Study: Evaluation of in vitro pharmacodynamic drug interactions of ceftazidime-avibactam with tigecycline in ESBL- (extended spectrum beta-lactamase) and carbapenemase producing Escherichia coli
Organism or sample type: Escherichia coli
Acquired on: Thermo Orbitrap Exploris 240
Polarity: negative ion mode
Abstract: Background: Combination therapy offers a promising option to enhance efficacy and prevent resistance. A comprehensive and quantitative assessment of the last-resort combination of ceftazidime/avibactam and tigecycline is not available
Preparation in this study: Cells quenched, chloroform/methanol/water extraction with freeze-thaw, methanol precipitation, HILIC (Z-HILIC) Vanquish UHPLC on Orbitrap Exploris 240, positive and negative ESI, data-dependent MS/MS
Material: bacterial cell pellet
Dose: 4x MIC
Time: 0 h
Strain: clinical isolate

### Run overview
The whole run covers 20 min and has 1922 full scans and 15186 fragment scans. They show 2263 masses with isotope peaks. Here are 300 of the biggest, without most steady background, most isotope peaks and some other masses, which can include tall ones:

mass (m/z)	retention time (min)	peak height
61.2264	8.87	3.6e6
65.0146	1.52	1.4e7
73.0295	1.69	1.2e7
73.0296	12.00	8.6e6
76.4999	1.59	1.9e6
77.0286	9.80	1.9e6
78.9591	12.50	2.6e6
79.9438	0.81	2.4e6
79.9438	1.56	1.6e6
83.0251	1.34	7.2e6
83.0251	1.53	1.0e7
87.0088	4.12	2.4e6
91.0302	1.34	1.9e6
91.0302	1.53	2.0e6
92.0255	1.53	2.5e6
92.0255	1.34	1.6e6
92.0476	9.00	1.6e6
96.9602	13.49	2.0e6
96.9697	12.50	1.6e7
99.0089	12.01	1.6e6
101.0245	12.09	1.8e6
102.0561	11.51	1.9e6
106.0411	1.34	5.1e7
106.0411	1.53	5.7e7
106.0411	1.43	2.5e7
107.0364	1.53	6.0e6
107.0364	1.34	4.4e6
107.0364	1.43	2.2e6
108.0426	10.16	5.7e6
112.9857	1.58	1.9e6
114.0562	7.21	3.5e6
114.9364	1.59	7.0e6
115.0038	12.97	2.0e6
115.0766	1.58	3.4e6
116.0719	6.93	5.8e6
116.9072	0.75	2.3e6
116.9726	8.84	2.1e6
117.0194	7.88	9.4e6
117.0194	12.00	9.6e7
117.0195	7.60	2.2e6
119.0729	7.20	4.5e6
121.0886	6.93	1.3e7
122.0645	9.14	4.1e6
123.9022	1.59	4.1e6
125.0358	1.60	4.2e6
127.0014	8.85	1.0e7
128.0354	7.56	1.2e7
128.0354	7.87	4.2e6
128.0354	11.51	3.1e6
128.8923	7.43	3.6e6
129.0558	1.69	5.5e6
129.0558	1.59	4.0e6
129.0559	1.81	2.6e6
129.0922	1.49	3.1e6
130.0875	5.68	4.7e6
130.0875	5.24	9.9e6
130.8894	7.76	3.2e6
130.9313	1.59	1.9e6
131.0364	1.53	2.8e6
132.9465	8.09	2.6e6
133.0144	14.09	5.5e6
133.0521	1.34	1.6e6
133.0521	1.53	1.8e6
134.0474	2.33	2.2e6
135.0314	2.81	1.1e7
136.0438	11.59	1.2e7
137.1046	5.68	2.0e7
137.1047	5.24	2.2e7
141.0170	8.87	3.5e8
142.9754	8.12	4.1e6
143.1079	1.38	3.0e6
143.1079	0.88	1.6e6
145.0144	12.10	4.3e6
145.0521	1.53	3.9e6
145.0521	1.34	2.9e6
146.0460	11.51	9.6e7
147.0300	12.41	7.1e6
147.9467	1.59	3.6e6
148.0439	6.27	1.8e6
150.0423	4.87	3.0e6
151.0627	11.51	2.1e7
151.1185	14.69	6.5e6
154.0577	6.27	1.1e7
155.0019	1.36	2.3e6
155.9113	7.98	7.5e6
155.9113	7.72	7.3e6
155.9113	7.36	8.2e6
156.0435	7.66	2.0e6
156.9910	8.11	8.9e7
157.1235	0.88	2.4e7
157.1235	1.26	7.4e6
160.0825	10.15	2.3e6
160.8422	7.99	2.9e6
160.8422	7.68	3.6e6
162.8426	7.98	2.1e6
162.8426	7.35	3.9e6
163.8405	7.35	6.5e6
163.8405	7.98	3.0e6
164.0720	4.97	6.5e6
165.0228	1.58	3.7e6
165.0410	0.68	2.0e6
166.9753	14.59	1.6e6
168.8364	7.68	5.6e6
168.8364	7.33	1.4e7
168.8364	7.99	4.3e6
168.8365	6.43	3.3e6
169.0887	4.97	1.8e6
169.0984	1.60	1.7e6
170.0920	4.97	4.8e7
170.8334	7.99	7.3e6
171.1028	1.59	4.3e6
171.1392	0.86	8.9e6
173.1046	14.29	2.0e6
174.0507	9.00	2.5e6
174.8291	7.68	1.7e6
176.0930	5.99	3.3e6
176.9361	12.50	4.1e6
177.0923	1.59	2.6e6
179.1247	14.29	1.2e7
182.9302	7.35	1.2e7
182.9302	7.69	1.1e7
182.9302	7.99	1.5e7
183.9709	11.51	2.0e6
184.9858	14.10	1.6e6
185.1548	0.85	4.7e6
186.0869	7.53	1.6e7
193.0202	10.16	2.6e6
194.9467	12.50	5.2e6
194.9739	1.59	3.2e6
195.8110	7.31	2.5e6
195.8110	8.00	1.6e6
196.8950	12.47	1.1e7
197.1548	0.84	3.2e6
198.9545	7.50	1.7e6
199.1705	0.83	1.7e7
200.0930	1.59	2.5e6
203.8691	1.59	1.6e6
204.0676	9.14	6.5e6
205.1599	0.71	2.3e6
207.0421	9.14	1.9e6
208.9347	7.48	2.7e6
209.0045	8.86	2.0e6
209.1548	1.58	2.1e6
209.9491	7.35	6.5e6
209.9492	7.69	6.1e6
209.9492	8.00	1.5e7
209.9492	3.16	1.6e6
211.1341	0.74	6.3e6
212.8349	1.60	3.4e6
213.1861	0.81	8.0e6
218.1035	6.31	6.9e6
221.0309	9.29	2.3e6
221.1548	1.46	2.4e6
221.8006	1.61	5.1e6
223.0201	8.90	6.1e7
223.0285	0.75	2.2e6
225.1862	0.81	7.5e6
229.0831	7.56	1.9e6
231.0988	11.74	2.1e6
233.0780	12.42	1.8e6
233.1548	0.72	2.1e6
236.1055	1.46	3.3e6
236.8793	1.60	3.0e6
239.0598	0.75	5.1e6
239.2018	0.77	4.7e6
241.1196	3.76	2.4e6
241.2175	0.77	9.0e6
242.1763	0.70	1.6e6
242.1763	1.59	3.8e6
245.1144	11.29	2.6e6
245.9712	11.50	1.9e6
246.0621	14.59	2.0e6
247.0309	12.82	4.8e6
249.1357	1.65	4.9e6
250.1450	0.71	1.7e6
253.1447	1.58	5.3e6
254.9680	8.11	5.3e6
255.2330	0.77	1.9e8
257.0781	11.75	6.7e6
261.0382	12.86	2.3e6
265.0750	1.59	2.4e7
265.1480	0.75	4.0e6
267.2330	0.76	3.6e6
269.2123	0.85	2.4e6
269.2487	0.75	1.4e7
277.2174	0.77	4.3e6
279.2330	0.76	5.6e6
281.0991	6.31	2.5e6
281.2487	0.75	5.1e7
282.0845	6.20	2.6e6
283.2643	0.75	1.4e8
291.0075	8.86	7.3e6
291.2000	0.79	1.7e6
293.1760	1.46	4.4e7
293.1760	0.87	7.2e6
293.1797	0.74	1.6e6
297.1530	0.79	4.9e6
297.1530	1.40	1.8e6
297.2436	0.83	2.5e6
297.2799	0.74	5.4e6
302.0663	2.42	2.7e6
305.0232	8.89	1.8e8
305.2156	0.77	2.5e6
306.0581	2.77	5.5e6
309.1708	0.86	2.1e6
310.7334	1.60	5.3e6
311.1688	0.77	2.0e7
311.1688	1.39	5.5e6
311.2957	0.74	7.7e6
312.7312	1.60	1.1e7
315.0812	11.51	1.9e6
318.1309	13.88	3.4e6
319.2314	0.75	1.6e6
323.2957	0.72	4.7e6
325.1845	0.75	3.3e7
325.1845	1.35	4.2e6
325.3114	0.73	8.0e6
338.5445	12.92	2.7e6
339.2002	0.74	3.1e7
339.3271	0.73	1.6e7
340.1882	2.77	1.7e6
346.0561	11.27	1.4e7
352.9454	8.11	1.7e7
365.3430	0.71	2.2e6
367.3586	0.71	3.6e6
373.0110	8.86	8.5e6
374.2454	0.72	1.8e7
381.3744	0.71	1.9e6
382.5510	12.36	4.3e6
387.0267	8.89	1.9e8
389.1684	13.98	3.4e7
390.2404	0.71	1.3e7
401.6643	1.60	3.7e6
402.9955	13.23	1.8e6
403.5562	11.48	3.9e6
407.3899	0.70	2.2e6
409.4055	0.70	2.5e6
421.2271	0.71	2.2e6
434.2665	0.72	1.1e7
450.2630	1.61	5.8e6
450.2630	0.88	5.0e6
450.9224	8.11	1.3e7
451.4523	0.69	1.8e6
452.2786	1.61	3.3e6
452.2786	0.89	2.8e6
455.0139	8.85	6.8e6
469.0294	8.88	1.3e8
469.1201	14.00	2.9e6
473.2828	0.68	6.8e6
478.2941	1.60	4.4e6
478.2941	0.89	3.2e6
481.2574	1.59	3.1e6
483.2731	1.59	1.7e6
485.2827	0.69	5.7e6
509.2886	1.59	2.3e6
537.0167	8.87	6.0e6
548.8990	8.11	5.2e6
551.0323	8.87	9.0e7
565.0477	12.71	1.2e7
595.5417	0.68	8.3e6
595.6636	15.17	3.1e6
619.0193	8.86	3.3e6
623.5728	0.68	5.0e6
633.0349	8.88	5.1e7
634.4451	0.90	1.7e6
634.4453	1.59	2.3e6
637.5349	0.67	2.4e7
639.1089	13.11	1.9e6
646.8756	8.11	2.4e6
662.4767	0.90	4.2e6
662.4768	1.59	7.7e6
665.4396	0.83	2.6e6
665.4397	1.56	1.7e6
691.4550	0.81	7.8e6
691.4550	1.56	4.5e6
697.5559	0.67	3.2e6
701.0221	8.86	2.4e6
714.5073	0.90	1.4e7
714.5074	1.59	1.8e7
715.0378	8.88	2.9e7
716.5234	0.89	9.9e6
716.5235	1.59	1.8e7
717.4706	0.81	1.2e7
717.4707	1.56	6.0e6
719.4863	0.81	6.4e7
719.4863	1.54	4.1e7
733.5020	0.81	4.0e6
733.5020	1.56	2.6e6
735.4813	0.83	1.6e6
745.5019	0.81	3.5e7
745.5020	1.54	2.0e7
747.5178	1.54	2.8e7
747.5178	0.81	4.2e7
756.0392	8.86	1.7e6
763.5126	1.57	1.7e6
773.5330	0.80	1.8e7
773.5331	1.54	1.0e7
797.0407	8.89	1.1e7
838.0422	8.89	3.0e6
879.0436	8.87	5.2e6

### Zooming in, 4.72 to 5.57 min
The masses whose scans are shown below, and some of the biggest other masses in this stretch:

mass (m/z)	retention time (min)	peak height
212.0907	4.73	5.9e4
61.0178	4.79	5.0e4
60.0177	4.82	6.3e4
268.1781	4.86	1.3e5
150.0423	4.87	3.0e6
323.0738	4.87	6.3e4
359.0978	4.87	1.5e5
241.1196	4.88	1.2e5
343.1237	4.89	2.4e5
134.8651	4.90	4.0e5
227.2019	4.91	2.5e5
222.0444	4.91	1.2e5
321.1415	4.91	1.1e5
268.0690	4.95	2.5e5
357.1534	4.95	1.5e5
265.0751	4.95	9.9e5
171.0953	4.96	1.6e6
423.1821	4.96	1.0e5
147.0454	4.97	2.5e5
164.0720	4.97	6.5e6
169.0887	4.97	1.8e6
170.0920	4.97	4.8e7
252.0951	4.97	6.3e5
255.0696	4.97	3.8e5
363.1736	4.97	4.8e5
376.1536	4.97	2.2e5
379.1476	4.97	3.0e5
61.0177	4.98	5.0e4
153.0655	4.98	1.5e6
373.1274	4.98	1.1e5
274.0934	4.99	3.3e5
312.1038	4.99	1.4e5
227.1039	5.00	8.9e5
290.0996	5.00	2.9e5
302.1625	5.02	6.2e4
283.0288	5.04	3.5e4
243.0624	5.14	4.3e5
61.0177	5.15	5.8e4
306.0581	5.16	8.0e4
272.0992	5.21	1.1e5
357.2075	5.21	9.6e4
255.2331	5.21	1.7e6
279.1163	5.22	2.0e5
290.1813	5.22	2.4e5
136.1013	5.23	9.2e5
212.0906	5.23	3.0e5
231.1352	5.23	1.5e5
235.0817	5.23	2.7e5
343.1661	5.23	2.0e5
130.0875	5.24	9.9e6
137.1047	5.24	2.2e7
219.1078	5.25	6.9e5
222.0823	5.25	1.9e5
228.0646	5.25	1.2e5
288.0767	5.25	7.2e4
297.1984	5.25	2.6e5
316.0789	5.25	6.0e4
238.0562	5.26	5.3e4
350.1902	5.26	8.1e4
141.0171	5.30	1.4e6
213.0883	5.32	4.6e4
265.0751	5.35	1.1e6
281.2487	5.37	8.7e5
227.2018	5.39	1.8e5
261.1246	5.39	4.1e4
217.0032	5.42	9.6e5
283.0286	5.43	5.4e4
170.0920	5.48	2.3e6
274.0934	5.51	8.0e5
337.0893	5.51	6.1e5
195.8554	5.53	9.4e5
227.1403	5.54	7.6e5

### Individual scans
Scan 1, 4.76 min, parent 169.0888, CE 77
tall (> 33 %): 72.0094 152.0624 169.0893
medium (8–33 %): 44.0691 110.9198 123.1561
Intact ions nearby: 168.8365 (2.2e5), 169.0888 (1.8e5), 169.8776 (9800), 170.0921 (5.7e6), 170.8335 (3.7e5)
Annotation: Neutral losses: NH3 to 152.0624. The spectrum may be mixed.

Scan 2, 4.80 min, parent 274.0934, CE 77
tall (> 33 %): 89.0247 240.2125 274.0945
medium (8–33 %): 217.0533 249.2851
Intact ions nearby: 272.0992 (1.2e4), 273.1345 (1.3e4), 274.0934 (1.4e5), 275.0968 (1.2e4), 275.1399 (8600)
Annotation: Likely formula C11H17NO7 ([M-H]-, ion C11H16NO7-). Estimated probability 0.81.
Peak formulas, by exact mass: 274.0945: C11H16NO7- precursor; 89.0247: C3H5O3-
Chance of each structure for C11H17NO7 [M-H]-: CC(O)=NC1C2OCC(O2)C(O)C1OC(C)C(=O)O: 48%; CC(=O)NC1C2COC(O2)C(O)C1OC(C)C(=O)O: 6%; O=C(O)CCOC(=O)C1CC(OCCC(=O)O)CN1: 3%; other: 43%

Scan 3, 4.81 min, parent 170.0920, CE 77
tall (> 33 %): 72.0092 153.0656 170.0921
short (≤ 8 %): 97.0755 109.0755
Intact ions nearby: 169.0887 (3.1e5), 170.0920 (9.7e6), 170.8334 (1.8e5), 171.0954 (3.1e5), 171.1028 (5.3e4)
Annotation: Neutral losses: NH3 to 153.0656.

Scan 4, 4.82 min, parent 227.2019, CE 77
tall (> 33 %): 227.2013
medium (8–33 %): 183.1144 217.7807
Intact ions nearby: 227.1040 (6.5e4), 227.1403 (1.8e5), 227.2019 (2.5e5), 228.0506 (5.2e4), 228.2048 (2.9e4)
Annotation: Composition C14H27O2-; not identified further. This scan alone may not settle the call. The spectrum may be mixed.

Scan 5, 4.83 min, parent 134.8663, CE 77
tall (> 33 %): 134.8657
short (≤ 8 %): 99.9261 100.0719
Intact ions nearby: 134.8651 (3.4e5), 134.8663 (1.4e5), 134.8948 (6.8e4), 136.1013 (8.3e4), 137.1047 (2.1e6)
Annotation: Likely inorganic or metal-containing ion. This scan alone may not settle the call. Estimated probability 0.78.

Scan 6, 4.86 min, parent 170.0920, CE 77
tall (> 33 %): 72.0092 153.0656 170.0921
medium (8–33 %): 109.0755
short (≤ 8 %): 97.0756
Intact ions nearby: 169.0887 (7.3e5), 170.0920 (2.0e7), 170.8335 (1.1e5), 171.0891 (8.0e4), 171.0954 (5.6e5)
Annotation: Neutral losses: NH3 to 153.0656.

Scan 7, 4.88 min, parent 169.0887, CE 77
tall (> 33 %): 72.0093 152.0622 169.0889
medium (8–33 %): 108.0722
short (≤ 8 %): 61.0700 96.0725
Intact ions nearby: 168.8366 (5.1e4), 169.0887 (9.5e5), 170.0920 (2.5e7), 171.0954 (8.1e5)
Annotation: Neutral losses: NH3 to 152.0622.

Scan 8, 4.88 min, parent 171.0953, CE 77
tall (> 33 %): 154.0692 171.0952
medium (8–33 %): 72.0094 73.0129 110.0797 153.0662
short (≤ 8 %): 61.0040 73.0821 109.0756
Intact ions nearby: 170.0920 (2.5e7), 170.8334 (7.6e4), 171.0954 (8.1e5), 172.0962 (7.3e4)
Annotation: Neutral losses: NH3 to 154.0692.

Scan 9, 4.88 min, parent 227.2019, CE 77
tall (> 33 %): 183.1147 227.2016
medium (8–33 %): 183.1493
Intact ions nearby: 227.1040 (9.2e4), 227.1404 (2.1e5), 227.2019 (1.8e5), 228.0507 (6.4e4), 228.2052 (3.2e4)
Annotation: Composition C14H27O2-; not identified further. This scan alone may not settle the call. The spectrum may be mixed.

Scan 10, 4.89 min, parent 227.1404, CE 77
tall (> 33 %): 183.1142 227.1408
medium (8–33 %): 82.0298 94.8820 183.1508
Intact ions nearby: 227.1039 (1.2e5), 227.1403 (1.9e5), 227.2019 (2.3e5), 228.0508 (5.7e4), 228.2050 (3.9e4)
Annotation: Tentative composition C11H19N2O3-. Estimated probability 0.73. The spectrum may be mixed.
Peak formulas, by exact mass: 227.1408: C11H19N2O3- precursor; 183.1508: C10H19N2O-; 183.1142: C9H15N2O2-; 82.0298: C4H4NO-

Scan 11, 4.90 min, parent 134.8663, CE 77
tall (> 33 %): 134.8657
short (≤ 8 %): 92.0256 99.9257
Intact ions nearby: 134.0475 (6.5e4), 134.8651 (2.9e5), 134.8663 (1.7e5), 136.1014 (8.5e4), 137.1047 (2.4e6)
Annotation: Likely inorganic or metal-containing ion. This scan alone may not settle the call. Estimated probability 0.78.

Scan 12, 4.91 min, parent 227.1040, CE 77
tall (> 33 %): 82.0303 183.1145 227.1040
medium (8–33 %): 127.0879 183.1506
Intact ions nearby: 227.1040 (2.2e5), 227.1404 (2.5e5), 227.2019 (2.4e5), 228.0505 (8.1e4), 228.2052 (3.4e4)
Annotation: [M-H]- of C10H16N2O4; probably Pyroglutamylvaline, CC(C)C(NC(=O)C1CCC(=O)N1)C(=O)O or a near isomer. Estimated probability 0.83. Class: Carboxylic acids and derivatives. The spectrum may be mixed.
Peak formulas, by exact mass: 227.1040: C10H15N2O4- precursor; 183.1145: C9H15N2O2-; 127.0879: C6H11N2O-; 82.0303: C4H4NO-

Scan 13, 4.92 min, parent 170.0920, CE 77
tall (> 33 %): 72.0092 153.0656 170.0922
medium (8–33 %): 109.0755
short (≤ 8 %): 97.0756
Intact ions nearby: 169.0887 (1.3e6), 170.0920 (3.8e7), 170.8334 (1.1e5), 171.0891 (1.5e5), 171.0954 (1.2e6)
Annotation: Neutral losses: NH3 to 153.0656.

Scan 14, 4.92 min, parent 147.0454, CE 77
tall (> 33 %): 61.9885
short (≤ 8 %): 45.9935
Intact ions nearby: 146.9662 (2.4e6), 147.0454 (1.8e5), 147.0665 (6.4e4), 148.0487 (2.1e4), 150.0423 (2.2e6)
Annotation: Tentative composition C9H7O2-. Much of the strong signal is not assigned to this ion. The spectrum may be mixed.

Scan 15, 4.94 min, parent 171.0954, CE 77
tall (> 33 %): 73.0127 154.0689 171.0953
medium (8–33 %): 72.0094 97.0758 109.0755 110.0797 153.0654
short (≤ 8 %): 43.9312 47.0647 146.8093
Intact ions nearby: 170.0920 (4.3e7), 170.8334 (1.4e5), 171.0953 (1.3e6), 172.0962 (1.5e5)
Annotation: Neutral losses: NH3 to 154.0689.

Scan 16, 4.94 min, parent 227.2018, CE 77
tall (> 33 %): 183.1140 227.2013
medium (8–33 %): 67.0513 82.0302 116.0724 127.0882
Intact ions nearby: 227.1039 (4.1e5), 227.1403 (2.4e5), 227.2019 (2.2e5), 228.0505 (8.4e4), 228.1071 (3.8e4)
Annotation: Tentative composition C14H27O2-. The spectrum may be mixed.

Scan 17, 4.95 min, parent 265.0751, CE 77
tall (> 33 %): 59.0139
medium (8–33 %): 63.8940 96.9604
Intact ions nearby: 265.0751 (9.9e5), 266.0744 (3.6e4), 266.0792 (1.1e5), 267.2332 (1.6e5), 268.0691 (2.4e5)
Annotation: Tentative composition C10H17O6S-. Estimated probability 0.70.
Peak formulas, by exact mass: 96.9604: HO4S-; 59.0139: C2H3O2-

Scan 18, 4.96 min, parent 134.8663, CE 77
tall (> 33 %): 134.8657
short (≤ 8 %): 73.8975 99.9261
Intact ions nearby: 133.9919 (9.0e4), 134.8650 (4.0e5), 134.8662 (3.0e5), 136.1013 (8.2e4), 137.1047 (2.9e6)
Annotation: Likely inorganic or metal-containing ion. This scan alone may not settle the call. Estimated probability 0.78. The spectrum may be mixed.

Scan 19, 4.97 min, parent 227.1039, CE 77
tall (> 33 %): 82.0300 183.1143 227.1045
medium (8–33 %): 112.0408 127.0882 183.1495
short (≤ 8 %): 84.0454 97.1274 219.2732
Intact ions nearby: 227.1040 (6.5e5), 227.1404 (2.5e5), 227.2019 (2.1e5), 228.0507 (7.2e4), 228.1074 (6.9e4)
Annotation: [M-H]- of C10H16N2O4; probably Pyroglutamylvaline, CC(C)C(NC(=O)C1CCC(=O)N1)C(=O)O or a near isomer. Estimated probability 0.84.
Peak formulas, by exact mass: 227.1045: C10H15N2O4- precursor; 183.1143: C9H15N2O2-; 127.0882: C6H11N2O-; 112.0408: C5H6NO2-; 84.0454: C4H6NO-; 82.0300: C4H4NO-

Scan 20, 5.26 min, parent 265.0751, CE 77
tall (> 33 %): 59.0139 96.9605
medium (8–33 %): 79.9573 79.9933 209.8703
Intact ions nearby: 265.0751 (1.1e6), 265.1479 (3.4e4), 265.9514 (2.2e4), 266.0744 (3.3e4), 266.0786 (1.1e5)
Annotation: Likely formula C10H18O6S ([M-H]-, ion C10H17O6S-). This scan alone may not settle the call. Estimated probability 0.73.
Peak formulas, by exact mass: 96.9605: HO4S-; 59.0139: C2H3O2-

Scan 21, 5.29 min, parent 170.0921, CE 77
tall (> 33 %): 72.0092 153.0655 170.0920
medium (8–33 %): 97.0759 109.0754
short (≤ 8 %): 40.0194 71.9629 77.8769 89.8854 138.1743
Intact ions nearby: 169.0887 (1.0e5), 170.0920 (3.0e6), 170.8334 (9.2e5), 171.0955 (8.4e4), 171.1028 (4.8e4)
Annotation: Neutral losses: NH3 to 153.0655.

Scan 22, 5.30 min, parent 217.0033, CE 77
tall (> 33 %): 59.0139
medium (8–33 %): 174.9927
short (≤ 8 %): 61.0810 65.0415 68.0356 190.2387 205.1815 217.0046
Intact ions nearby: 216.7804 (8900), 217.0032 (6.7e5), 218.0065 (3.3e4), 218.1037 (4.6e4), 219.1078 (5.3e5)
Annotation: Neutral losses: C2H2O to 174.9927. Formula candidates: C4H11O6P2- 0.39.

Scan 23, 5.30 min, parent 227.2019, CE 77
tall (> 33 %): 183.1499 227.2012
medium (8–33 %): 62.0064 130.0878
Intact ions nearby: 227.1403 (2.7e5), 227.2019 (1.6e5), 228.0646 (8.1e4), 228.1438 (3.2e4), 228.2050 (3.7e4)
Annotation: Composition C14H27O2-; not identified further. The spectrum may be mixed.

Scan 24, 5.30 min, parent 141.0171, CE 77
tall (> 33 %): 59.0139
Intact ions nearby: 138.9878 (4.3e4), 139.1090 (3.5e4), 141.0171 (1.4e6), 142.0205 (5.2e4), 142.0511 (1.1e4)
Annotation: Tentative composition C4H6NaO4-. Another ion of the same compound would help confirm this. Estimated probability 0.88.
Peak formulas, by exact mass: 59.0139: C2H3O2-

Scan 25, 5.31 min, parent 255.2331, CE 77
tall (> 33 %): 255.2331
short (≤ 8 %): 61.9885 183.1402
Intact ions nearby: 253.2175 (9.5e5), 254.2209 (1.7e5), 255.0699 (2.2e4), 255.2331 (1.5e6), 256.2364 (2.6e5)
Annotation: Composition C16H31O2-; not identified further. This scan alone may not settle the call.

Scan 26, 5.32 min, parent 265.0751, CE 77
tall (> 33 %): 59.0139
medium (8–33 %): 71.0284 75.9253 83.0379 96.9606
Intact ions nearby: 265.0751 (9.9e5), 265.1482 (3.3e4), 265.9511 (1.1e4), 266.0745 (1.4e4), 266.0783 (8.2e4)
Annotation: Likely formula C10H18O6S ([M-H]-, ion C10H17O6S-). Estimated probability 0.74.
Peak formulas, by exact mass: 96.9606: HO4S-; 59.0139: C2H3O2-

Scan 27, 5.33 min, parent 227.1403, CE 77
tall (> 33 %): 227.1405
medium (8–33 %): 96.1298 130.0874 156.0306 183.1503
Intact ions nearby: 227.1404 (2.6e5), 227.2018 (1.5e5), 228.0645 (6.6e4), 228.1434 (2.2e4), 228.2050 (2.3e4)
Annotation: Tentative composition C11H19N2O3-. Estimated probability 0.81. Class: Carboxylic acids and derivatives.
Peak formulas, by exact mass: 227.1405: C11H19N2O3- precursor; 183.1503: C10H19N2O-; 130.0874: C6H12NO2-

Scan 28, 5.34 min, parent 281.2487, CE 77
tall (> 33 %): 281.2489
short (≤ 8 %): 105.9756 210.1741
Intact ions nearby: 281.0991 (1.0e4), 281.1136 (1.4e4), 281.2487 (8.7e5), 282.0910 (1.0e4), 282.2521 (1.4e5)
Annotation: Tentative composition C18H33O2-. This scan alone may not settle the call.

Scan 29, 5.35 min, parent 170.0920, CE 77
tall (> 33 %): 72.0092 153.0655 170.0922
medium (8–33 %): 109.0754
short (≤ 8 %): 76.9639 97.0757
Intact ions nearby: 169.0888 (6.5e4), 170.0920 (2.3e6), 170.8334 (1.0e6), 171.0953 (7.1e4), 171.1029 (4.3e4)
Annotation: Neutral losses: NH3 to 153.0655.

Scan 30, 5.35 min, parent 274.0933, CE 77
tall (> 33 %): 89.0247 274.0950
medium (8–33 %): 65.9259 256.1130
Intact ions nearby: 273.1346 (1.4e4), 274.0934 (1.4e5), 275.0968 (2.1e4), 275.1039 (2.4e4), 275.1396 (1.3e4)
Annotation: [M-H]- of C11H17NO7; best candidate, uncertain: CC(O)=NC1C2OCC(O2)C(O)C1OC(C)C(=O)O. Estimated probability 0.56.
Peak formulas, by exact mass: 274.0950: C11H16NO7- precursor; 89.0247: C3H5O3-
Chance of each structure for C11H17NO7 [M-H]-: CC(O)=NC1C2OCC(O2)C(O)C1OC(C)C(=O)O: 56%; CC(=O)NC1C2COC(O2)C(O)C1OC(C)C(=O)O: 4%; other: 40%

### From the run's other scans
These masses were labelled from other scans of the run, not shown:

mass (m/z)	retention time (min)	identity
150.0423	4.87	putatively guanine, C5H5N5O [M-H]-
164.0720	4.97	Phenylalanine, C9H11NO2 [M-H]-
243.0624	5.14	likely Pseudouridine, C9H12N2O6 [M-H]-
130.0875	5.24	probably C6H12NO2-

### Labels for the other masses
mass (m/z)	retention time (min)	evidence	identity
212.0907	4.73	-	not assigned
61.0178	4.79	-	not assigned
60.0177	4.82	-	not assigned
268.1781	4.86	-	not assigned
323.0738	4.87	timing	probably [2M+Na-2H]- of the molecule that gives 150.0423 (putatively guanine)
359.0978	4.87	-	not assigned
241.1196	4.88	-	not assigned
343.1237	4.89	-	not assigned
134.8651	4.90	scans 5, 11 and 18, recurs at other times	probably an inorganic or metal-containing ion (perhaps background, or a peak's tail)
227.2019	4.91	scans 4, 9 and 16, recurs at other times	probably C14H27O2- (the spectrum may be mixed) (perhaps background, or a peak's tail)
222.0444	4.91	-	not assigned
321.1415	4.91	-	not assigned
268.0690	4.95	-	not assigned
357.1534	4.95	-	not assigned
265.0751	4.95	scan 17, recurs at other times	tentatively C10H17O6S- (perhaps background, or a peak's tail)
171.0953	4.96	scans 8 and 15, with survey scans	probably an isotope peak of 170.0920
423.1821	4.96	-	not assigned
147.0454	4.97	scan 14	tentatively C9H7O2- (the spectrum may be mixed)
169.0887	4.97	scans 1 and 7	not assigned
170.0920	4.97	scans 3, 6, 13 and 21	not assigned
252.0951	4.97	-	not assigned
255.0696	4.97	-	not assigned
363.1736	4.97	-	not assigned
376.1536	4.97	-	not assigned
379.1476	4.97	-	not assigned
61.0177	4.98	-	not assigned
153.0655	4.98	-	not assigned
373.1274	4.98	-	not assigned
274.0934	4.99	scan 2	probably C11H17NO7 [M-H]-
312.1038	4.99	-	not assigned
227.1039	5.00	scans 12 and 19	likely Pyroglutamylvaline or an isomer, C10H16N2O4 [M-H]- (the spectrum may be mixed)
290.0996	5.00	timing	probably [M+NO3]- of the molecule that gives 227.1039 (likely Pyroglutamylvaline or an isomer)
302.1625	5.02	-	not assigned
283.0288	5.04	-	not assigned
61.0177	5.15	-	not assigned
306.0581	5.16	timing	probably [M+NO3]- of the molecule that gives 243.0624 (likely Pseudouridine)
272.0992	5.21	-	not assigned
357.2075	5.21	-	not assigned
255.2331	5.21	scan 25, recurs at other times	probably C16H31O2- (perhaps background, or a peak's tail)
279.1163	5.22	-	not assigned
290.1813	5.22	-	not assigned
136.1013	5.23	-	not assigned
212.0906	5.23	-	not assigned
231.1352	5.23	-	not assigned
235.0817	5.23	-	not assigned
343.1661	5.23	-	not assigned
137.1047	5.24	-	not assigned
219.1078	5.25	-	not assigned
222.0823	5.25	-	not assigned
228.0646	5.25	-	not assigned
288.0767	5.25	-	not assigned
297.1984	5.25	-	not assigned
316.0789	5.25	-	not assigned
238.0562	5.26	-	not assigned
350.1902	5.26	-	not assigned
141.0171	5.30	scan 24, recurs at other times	tentatively C4H6NaO4- (perhaps background, or a peak's tail)
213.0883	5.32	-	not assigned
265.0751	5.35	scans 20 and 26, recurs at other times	probably C10H18O6S [M-H]- (perhaps background, or a peak's tail)
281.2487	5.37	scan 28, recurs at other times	tentatively C18H33O2- (perhaps background, or a peak's tail)
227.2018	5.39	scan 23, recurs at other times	probably C14H27O2- (the spectrum may be mixed) (perhaps background, or a peak's tail)
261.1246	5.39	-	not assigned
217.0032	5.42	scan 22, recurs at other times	not assigned (perhaps background, or a peak's tail)
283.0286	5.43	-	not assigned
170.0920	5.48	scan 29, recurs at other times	not assigned (perhaps background, or a peak's tail)
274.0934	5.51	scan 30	tentatively CC(O)=NC1C2OCC(O2)C(O)C1OC(C)C(=O)O, C11H17NO7 [M-H]-
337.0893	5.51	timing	probably [M+NO3]- of the molecule that gives 274.0934 (tentatively CC(O)=NC1C2OCC(O2)C(O)C1OC(C)C(=O)O)
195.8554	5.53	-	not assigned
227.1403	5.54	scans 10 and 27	tentatively C11H19N2O3- (the spectrum may be mixed)

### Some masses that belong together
- At 4.87 min, 2 masses probably come from one molecule, putatively guanine (C5H5N5O): 150.0423 [M-H]- and 323.0738 [2M+Na-2H]-.
- At 5.00 min, 2 masses probably come from one molecule, likely Pyroglutamylvaline or an isomer (C10H16N2O4): 227.1039 [M-H]- and 290.0996 [M+NO3]-.
- At 5.14 min, 2 masses probably come from one molecule, likely Pseudouridine (C9H12N2O6): 243.0624 [M-H]- and 306.0581 [M+NO3]-.
- At 5.51 min, 2 masses probably come from one molecule, tentatively CC(O)=NC1C2OCC(O2)C(O)C1OC(C)C(=O)O (C11H17NO7): 274.0934 [M-H]- and 337.0893 [M+NO3]-.